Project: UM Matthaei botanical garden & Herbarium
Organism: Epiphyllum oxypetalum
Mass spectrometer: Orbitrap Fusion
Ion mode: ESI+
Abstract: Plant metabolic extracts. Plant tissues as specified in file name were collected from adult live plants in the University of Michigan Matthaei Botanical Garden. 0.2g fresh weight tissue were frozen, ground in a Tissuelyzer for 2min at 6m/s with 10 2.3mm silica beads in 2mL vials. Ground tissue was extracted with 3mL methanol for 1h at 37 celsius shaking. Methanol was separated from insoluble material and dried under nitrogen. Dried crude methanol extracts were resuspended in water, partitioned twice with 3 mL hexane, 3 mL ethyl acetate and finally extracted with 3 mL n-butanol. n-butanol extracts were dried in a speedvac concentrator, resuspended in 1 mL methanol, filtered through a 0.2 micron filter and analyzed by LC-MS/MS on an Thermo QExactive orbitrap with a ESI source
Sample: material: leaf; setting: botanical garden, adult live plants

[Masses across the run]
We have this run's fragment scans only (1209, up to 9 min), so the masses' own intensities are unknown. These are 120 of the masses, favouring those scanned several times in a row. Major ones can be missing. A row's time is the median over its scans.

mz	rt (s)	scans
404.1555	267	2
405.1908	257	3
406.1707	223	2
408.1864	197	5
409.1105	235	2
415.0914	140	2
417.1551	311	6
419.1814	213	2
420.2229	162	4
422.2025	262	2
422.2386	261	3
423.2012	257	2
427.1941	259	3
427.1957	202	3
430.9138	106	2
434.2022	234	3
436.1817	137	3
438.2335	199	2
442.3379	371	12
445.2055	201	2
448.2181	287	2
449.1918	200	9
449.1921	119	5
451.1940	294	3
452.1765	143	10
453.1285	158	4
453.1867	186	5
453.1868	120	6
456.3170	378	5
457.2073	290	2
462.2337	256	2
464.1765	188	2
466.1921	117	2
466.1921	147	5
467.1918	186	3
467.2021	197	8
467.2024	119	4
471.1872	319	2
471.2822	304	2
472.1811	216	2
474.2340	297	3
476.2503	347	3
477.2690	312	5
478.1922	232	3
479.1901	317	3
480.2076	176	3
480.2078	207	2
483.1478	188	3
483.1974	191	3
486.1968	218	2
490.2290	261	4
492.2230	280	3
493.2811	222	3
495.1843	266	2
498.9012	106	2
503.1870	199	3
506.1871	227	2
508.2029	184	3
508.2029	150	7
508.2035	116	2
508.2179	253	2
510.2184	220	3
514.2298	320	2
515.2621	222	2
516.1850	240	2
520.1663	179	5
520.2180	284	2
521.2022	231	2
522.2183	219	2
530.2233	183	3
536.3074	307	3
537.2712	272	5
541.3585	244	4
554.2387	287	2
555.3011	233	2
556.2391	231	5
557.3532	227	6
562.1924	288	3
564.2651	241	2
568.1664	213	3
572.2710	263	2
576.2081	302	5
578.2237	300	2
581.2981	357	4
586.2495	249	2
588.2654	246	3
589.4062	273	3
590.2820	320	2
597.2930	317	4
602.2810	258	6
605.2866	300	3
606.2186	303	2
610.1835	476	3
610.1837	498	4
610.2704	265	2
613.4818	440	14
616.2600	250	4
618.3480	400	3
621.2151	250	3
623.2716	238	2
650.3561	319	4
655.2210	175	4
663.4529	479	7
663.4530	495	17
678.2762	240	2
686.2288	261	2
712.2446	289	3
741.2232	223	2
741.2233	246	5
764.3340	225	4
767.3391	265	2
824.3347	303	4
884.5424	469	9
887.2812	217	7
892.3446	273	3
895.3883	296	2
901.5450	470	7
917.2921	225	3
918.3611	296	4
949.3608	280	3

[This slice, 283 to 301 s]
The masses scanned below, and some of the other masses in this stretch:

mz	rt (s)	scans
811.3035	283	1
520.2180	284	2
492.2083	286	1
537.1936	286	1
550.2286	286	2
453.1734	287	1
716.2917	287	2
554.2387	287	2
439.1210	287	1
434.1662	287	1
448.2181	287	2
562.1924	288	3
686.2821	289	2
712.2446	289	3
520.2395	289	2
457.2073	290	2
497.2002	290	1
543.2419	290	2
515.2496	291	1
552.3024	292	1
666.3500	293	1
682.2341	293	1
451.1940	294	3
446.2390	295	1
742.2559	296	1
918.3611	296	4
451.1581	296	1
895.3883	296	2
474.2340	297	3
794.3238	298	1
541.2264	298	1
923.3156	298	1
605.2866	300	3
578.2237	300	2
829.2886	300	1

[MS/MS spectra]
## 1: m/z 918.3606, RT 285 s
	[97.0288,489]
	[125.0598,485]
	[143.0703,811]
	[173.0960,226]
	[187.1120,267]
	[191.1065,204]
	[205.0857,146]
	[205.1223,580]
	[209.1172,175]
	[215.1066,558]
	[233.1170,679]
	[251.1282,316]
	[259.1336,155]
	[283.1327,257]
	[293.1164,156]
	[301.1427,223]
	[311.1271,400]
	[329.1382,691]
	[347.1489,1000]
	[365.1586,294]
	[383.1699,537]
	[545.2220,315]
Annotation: Small ions: 143.0703 C7H11O3+, 125.0598 C7H9O2+, 97.0288 C5H5O2+.

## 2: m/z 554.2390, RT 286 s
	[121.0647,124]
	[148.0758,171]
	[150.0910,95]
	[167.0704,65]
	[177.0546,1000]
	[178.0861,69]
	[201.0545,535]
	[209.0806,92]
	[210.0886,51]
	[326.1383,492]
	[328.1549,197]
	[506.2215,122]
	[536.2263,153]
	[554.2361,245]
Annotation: Composition C30H36NO9+; not identified further.
Annotated peaks: 554.2361: C30H36NO9+ (precursor); 536.2263: C30H34NO8+ loss of H2O; 328.1549: C19H22NO4+; 326.1383: C19H20NO4+; 209.0806: C11H13O4+; 201.0545: C12H9O3+; 178.0861: C10H12NO2+; 177.0546: C10H9O3+; 167.0704: C9H11O3+; 150.0910: C9H12NO+; 148.0758: C9H10NO+; 121.0647: C8H9O+

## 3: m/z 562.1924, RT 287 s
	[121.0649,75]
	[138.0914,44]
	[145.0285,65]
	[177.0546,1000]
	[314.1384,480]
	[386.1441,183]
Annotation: Ion C27H32NO12+, likely [M+H]+ of C27H31NO12; structure open. Class: Organooxygen compounds.
Annotated peaks: 386.1441: C17H24NO9+; 314.1384: C18H20NO4+; 177.0546: C10H9O3+; 145.0285: C9H5O2+; 138.0914: C8H12NO+; 121.0649: C8H9O+

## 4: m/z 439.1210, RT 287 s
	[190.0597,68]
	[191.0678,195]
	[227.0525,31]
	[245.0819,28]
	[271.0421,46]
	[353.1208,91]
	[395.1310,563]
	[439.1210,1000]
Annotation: Ion C18H24NaO11+, likely [M+Na]+ of C18H24O11; structure open.
Chance of each structure for C18H24O11 [M+Na]+: COc1cc(C)cc(OC)c1OC1OC(COC(=O)CC(=O)O)C(O)C(O)C1O (in silico): 0.15; COc1cc(CCO)ccc1OC1OC(COC(=O)CC(=O)O)C(O)C(O)C1O (in silico): 0.03; something else: 0.82
Annotated peaks: 439.1210: C18H24NaO11+ (precursor); 395.1310: C17H24NaO9+ loss of CO2; 353.1208: C15H22NaO8+ loss of C3H2O3; 271.0421: C9H12NaO8+; 245.0819: C14H13O4+; 227.0525: C8H12NaO6+; 191.0678: C9H12NaO3+; 190.0597: C9H11NaO3+•

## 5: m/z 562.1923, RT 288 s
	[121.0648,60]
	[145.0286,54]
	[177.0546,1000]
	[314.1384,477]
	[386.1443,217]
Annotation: Composition C27H32NO12+; not identified further. Class: Organooxygen compounds.
Annotated peaks: 386.1443: C17H24NO9+; 314.1384: C18H20NO4+; 177.0546: C10H9O3+; 145.0286: C9H5O2+; 121.0648: C8H9O+

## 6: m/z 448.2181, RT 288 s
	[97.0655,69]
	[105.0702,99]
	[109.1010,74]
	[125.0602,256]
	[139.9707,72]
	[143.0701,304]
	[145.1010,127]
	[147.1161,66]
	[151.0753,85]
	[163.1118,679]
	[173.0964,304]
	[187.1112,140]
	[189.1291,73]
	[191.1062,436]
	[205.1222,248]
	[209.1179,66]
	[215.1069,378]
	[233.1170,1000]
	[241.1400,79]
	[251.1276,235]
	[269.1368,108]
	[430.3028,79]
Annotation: Ion C20H34NO10+, likely [M+NH4]+ of C20H30O10; structure open.
Chance of each structure for C20H30O10 [M+NH4]+: CC(C=CC(=O)O)=CC=CCC(OC1OC(CO)C(O)C(O)C1O)C(C)CC(=O)O: 0.41; something else: 0.59
Annotated peaks: 251.1276: C14H19O4+; 233.1170: C14H17O3+; 215.1069: C14H15O2+; 209.1179: C12H17O3+; 205.1222: C13H17O2+; 191.1062: C12H15O2+; 187.1112: C13H15O+; 173.0964: C12H13O+; 163.1118: C11H15O+; 151.0753: C9H11O2+; 147.1161: C11H15+; 145.1010: C11H13+; 143.0701: C7H11O3+; 125.0602: C7H9O2+; 109.1010: C8H13+; 105.0702: C8H9+; 97.0655: C6H9O+

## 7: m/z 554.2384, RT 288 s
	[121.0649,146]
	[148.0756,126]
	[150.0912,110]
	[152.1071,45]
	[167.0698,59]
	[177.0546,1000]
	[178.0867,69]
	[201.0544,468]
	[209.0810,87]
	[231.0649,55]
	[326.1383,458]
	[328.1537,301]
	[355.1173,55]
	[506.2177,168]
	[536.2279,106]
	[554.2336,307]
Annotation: Composition C30H36NO9+; not identified further.
Annotated peaks: 554.2336: C30H36NO9+ (precursor); 536.2279: C30H34NO8+ loss of H2O; 506.2177: C29H32NO7+ loss of CH4O2; 355.1173: C20H19O6+; 328.1537: C19H22NO4+; 326.1383: C19H20NO4+; 231.0649: C13H11O4+; 209.0810: C11H13O4+; 201.0544: C12H9O3+; 178.0867: C10H12NO2+; 177.0546: C10H9O3+; 167.0698: C9H11O3+; 152.1071: C9H14NO+; 150.0912: C9H12NO+; 148.0756: C9H10NO+; 121.0649: C8H9O+

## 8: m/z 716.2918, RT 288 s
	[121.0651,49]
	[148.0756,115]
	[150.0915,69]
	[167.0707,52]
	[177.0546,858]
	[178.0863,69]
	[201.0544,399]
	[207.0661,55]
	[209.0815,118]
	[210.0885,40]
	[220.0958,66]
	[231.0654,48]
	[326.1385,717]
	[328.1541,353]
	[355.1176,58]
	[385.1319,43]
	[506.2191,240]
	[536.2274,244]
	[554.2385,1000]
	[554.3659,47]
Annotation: Best ion formula, uncertain: C36H46NO14+.
Annotated peaks: 554.2385: C30H36NO9+; 536.2274: C30H34NO8+; 506.2191: C29H32NO7+; 355.1176: C20H19O6+; 328.1541: C19H22NO4+; 326.1385: C19H20NO4+; 231.0654: C13H11O4+; 209.0815: C11H13O4+; 207.0661: C11H11O4+; 201.0544: C12H9O3+; 178.0863: C10H12NO2+; 177.0546: C10H9O3+; 167.0707: C9H11O3+; 150.0915: C9H12NO+; 148.0756: C9H10NO+; 121.0651: C8H9O+

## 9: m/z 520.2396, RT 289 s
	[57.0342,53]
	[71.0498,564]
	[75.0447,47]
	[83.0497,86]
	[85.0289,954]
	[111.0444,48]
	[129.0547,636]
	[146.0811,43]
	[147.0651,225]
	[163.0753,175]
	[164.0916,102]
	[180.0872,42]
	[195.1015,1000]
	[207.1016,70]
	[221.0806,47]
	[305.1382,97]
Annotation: [M+NH4]+ of C23H34O12; a weak lead is C=CCc1cc(OC)c(OC2OC(COC3OC(C)C(O)C(O)C3O)C(O)C(O)C2O)c(OC)c1 or something close to it. Class: Organooxygen compounds.
Chance of each structure for C23H34O12 [M+NH4]+: C=CCc1cc(OC)c(OC2OC(COC3OC(C)C(O)C(O)C3O)C(O)C(O)C2O)c(OC)c1: 0.38; something else: 0.62
Annotated peaks: 221.0806: C12H13O4+; 207.1016: C12H15O3+; 195.1015: C11H15O3+; 180.0872: C6H14NO5+; 164.0916: C6H14NO4+; 163.0753: C10H11O2+; 147.0651: C6H11O4+; 129.0547: C6H9O3+; 111.0444: C6H7O2+; 85.0289: C4H5O2+; 83.0497: C5H7O+; 75.0447: C3H7O2+; 71.0498: C4H7O+; 57.0342: C3H5O+

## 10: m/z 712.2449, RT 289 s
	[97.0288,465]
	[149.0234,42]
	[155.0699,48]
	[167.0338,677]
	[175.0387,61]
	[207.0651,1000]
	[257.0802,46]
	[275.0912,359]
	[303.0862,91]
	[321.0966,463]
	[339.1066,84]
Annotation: [M+NH4]+ of C32H38O17; a weak lead is COc1cc(C=CC(=O)OC2C(O)C(CO)OC2(CO)OC2OC(COC(=O)C=Cc3ccc(O)cc3)C(O)C(O)C2O)cc(OC)c1O or something close to it.
Annotated peaks: 339.1066: C16H19O8+; 321.0966: C16H17O7+; 303.0862: C16H15O6+; 275.0912: C15H15O5+; 257.0802: C15H13O4+; 207.0651: C11H11O4+; 175.0387: C10H7O3+; 167.0338: C8H7O4+; 155.0699: C8H11O3+; 149.0234: C8H5O3+; 97.0288: C5H5O2+

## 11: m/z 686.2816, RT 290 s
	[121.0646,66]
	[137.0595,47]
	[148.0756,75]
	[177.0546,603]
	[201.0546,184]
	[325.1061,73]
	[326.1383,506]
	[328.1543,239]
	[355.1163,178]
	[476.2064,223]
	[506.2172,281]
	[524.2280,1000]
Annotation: Precursor loses C6H10O5 to 524.2280, C6H12O6 to 506.2172. Candidate ion formulas, none certain: C35H44NO13+, score 0.52. The first would be C35H40O13 as [M+NH4]+. If C35H44NO13+: peaks explained: 524.2280 C29H34NO8+, 506.2172 C29H32NO7+, 476.2064 C28H30NO6+, 355.1163 C20H19O6+, 328.1543 C19H22NO4+, 326.1383 C19H20NO4+, 325.1061 C19H17O5+, 201.0546 C12H9O3+, 177.0546 C10H9O3+, 137.0595 C8H9O2+, 121.0646 C8H9O+.

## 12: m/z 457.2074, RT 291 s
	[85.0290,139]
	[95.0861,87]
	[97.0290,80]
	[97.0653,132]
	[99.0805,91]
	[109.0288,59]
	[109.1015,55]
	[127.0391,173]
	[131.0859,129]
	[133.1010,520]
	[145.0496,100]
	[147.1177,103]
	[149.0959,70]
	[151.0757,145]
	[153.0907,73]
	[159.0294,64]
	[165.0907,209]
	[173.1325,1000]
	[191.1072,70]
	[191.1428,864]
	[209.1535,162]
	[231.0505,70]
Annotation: Composition C22H33O10+; not identified further.
Annotated peaks: 231.0505: C9H11O7+; 209.1535: C13H21O2+; 191.1428: C13H19O+; 191.1072: C12H15O2+; 173.1325: C13H17+; 165.0907: C10H13O2+; 159.0294: C6H7O5+; 153.0907: C9H13O2+; 151.0757: C9H11O2+; 149.0959: C10H13O+; 147.1177: C11H15+; 145.0496: C6H9O4+; 133.1010: C10H13+; 131.0859: C10H11+; 127.0391: C6H7O3+; 109.1015: C8H13+; 109.0288: C6H5O2+; 99.0805: C6H11O+; 97.0653: C6H9O+; 97.0290: C5H5O2+; 95.0861: C7H11+; 85.0290: C4H5O2+

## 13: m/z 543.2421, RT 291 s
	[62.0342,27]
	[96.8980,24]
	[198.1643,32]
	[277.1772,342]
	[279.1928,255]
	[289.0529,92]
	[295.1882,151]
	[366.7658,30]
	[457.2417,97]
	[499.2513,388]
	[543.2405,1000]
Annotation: Ion C24H40NaO12+, likely [M+Na]+ of C24H40O12; structure open.
Annotated peaks: 543.2405: C24H40NaO12+ (precursor); 499.2513: C23H40NaO10+ loss of CO2; 457.2417: C21H38NaO9+ loss of C3H2O3; 295.1882: C15H28NaO4+; 289.0529: C9H14NaO9+; 279.1928: C15H28NaO3+; 277.1772: C15H26NaO3+

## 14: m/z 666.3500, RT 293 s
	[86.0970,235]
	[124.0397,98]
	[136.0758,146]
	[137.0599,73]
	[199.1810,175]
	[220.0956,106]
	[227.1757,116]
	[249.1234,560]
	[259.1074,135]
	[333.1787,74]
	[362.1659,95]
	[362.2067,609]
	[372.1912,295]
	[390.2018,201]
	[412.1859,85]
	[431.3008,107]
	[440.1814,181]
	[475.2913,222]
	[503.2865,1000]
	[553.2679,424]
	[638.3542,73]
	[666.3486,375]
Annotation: Ion C35H48N5O8+, likely [M+H]+ of C35H47N5O8; structure open.
Annotated peaks: 666.3486: C35H48N5O8+ (precursor); 638.3542: C34H48N5O7+ loss of CO; 503.2865: C26H39N4O6+; 475.2913: C25H39N4O5+; 440.1814: C23H26N3O6+; 412.1859: C22H26N3O5+; 390.2018: C20H28N3O5+; 372.1912: C20H26N3O4+; 362.2067: C19H28N3O4+; 259.1074: C14H15N2O3+; 249.1234: C13H17N2O3+; 227.1757: C12H23N2O2+; 220.0956: C10H12N4O2+•; 199.1810: C11H23N2O+; 137.0599: C8H9O2+; 136.0758: C8H10NO+; 124.0397: C6H6NO2+; 86.0970: C5H12N+

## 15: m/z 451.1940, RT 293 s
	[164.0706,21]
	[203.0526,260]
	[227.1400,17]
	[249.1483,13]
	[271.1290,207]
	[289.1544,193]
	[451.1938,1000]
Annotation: Composition C21H32NaO9+; not identified further. A better scan would help confirm this.

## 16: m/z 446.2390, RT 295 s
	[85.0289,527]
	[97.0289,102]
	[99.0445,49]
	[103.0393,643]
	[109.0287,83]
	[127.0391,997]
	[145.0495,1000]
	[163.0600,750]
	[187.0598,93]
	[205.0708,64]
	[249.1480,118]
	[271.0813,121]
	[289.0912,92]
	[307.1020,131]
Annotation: Best ion formula, uncertain: C21H36NO9+.
Annotated peaks: 307.1020: C12H19O9+; 289.0912: C12H17O8+; 271.0813: C12H15O7+; 249.1480: C15H21O3+; 205.0708: C8H13O6+; 187.0598: C8H11O5+; 163.0600: C6H11O5+; 145.0495: C6H9O4+; 127.0391: C6H7O3+; 109.0287: C6H5O2+; 103.0393: C4H7O3+; 99.0445: C5H7O2+; 97.0289: C5H5O2+; 85.0289: C4H5O2+

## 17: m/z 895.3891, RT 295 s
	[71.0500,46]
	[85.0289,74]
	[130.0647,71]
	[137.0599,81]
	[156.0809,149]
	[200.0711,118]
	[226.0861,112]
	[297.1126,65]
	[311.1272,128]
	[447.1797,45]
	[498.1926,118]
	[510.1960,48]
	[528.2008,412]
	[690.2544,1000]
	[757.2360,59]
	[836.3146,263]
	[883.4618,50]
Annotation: Precursor loses C3H9N to 836.3146. Small ions: 156.0809 C11H10N+, 130.0647 C9H8N+, 85.0289 C4H5O2+.

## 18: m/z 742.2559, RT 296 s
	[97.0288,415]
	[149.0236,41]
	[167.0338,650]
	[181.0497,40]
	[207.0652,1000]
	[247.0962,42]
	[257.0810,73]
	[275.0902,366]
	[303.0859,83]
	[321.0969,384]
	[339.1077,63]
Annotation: Ion C33H44NO18+, likely [M+NH4]+ of C33H40O18; structure open. Class: Cinnamic acids and derivatives.
Annotated peaks: 339.1077: C16H19O8+; 321.0969: C16H17O7+; 303.0859: C16H15O6+; 257.0810: C15H13O4+; 247.0962: C14H15O4+; 207.0652: C11H11O4+; 181.0497: C9H9O4+; 167.0338: C8H7O4+; 149.0236: C8H5O3+; 97.0288: C5H5O2+

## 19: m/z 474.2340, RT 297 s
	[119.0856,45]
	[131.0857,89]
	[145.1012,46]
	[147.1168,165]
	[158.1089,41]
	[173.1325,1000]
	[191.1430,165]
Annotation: Ion C22H36NO10+, likely [M+NH4]+ of C22H32O10; structure open.
Annotated peaks: 191.1430: C13H19O+; 173.1325: C13H17+; 147.1168: C11H15+; 145.1012: C11H13+; 131.0857: C10H11+; 119.0856: C9H11+

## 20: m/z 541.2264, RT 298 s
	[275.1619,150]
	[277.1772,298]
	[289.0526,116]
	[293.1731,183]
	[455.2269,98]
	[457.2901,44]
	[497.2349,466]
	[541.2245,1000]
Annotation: Ion C24H38NaO12+, likely [M+Na]+ of C24H38O12; structure open.
Annotated peaks: 541.2245: C24H38NaO12+ (precursor); 497.2349: C23H38NaO10+ loss of CO2; 293.1731: C15H26NaO4+; 289.0526: C9H14NaO9+; 277.1772: C15H26NaO3+; 275.1619: C15H24NaO3+

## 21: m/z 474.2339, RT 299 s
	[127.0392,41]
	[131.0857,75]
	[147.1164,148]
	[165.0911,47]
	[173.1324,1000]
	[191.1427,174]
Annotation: Ion C22H36NO10+, likely [M+NH4]+ of C22H32O10; structure open.
Annotated peaks: 191.1427: C13H19O+; 173.1324: C13H17+; 165.0911: C10H13O2+; 147.1164: C11H15+; 131.0857: C10H11+; 127.0392: C6H7O3+

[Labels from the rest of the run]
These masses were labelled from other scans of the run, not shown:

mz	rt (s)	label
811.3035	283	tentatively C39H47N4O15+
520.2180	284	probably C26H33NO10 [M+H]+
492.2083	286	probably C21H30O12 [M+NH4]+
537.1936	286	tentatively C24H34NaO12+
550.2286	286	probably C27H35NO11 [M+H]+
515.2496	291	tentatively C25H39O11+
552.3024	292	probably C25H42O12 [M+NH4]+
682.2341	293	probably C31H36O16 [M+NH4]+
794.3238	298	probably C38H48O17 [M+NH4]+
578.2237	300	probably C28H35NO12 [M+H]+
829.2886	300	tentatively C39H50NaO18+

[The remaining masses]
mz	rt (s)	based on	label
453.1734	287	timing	probably [M+Na]+ of the molecule that gives 448.2181 (C20H30O10)
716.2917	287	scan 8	tentatively C36H46NO14+
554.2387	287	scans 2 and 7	C30H36NO9+
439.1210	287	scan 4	probably C18H24O11 [M+Na]+
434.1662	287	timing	probably [M+NH4]+ of the molecule that gives 439.1210 (C18H24O11)
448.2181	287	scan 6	probably C20H30O10 [M+NH4]+
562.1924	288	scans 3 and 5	probably C27H31NO12 [M+H]+
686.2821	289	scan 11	unknown
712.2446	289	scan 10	tentatively COc1cc(C=CC(=O)OC2C(O)C(CO)OC2(CO)OC2OC(COC(=O)C=Cc3ccc(O)cc3)C(O)C(O)C2O)cc(OC)c1O or an isomer, C32H38O17 [M+NH4]+
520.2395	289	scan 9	tentatively C=CCc1cc(OC)c(OC2OC(COC3OC(C)C(O)C(O)C3O)C(O)C(O)C2O)c(OC)c1 or an isomer, C23H34O12 [M+NH4]+
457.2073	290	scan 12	C22H33O10+
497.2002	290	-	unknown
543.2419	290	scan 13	probably C24H40O12 [M+Na]+
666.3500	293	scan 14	probably C35H47N5O8 [M+H]+
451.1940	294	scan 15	probably C21H32NaO9+
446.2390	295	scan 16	tentatively C21H36NO9+
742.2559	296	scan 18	probably C33H40O18 [M+NH4]+
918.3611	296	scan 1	unknown
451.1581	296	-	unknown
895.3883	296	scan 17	unknown
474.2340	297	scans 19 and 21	probably C22H32O10 [M+NH4]+
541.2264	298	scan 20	probably C24H38O12 [M+Na]+
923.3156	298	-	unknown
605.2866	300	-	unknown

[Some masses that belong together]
- At 287 s, 2 masses probably come from one molecule, C18H24O11: 439.1210 [M+Na]+ and 434.1662 [M+NH4]+.
- At 287 s, 2 masses probably come from one molecule, C20H30O10: 448.2181 [M+NH4]+ and 453.1734 [M+Na]+.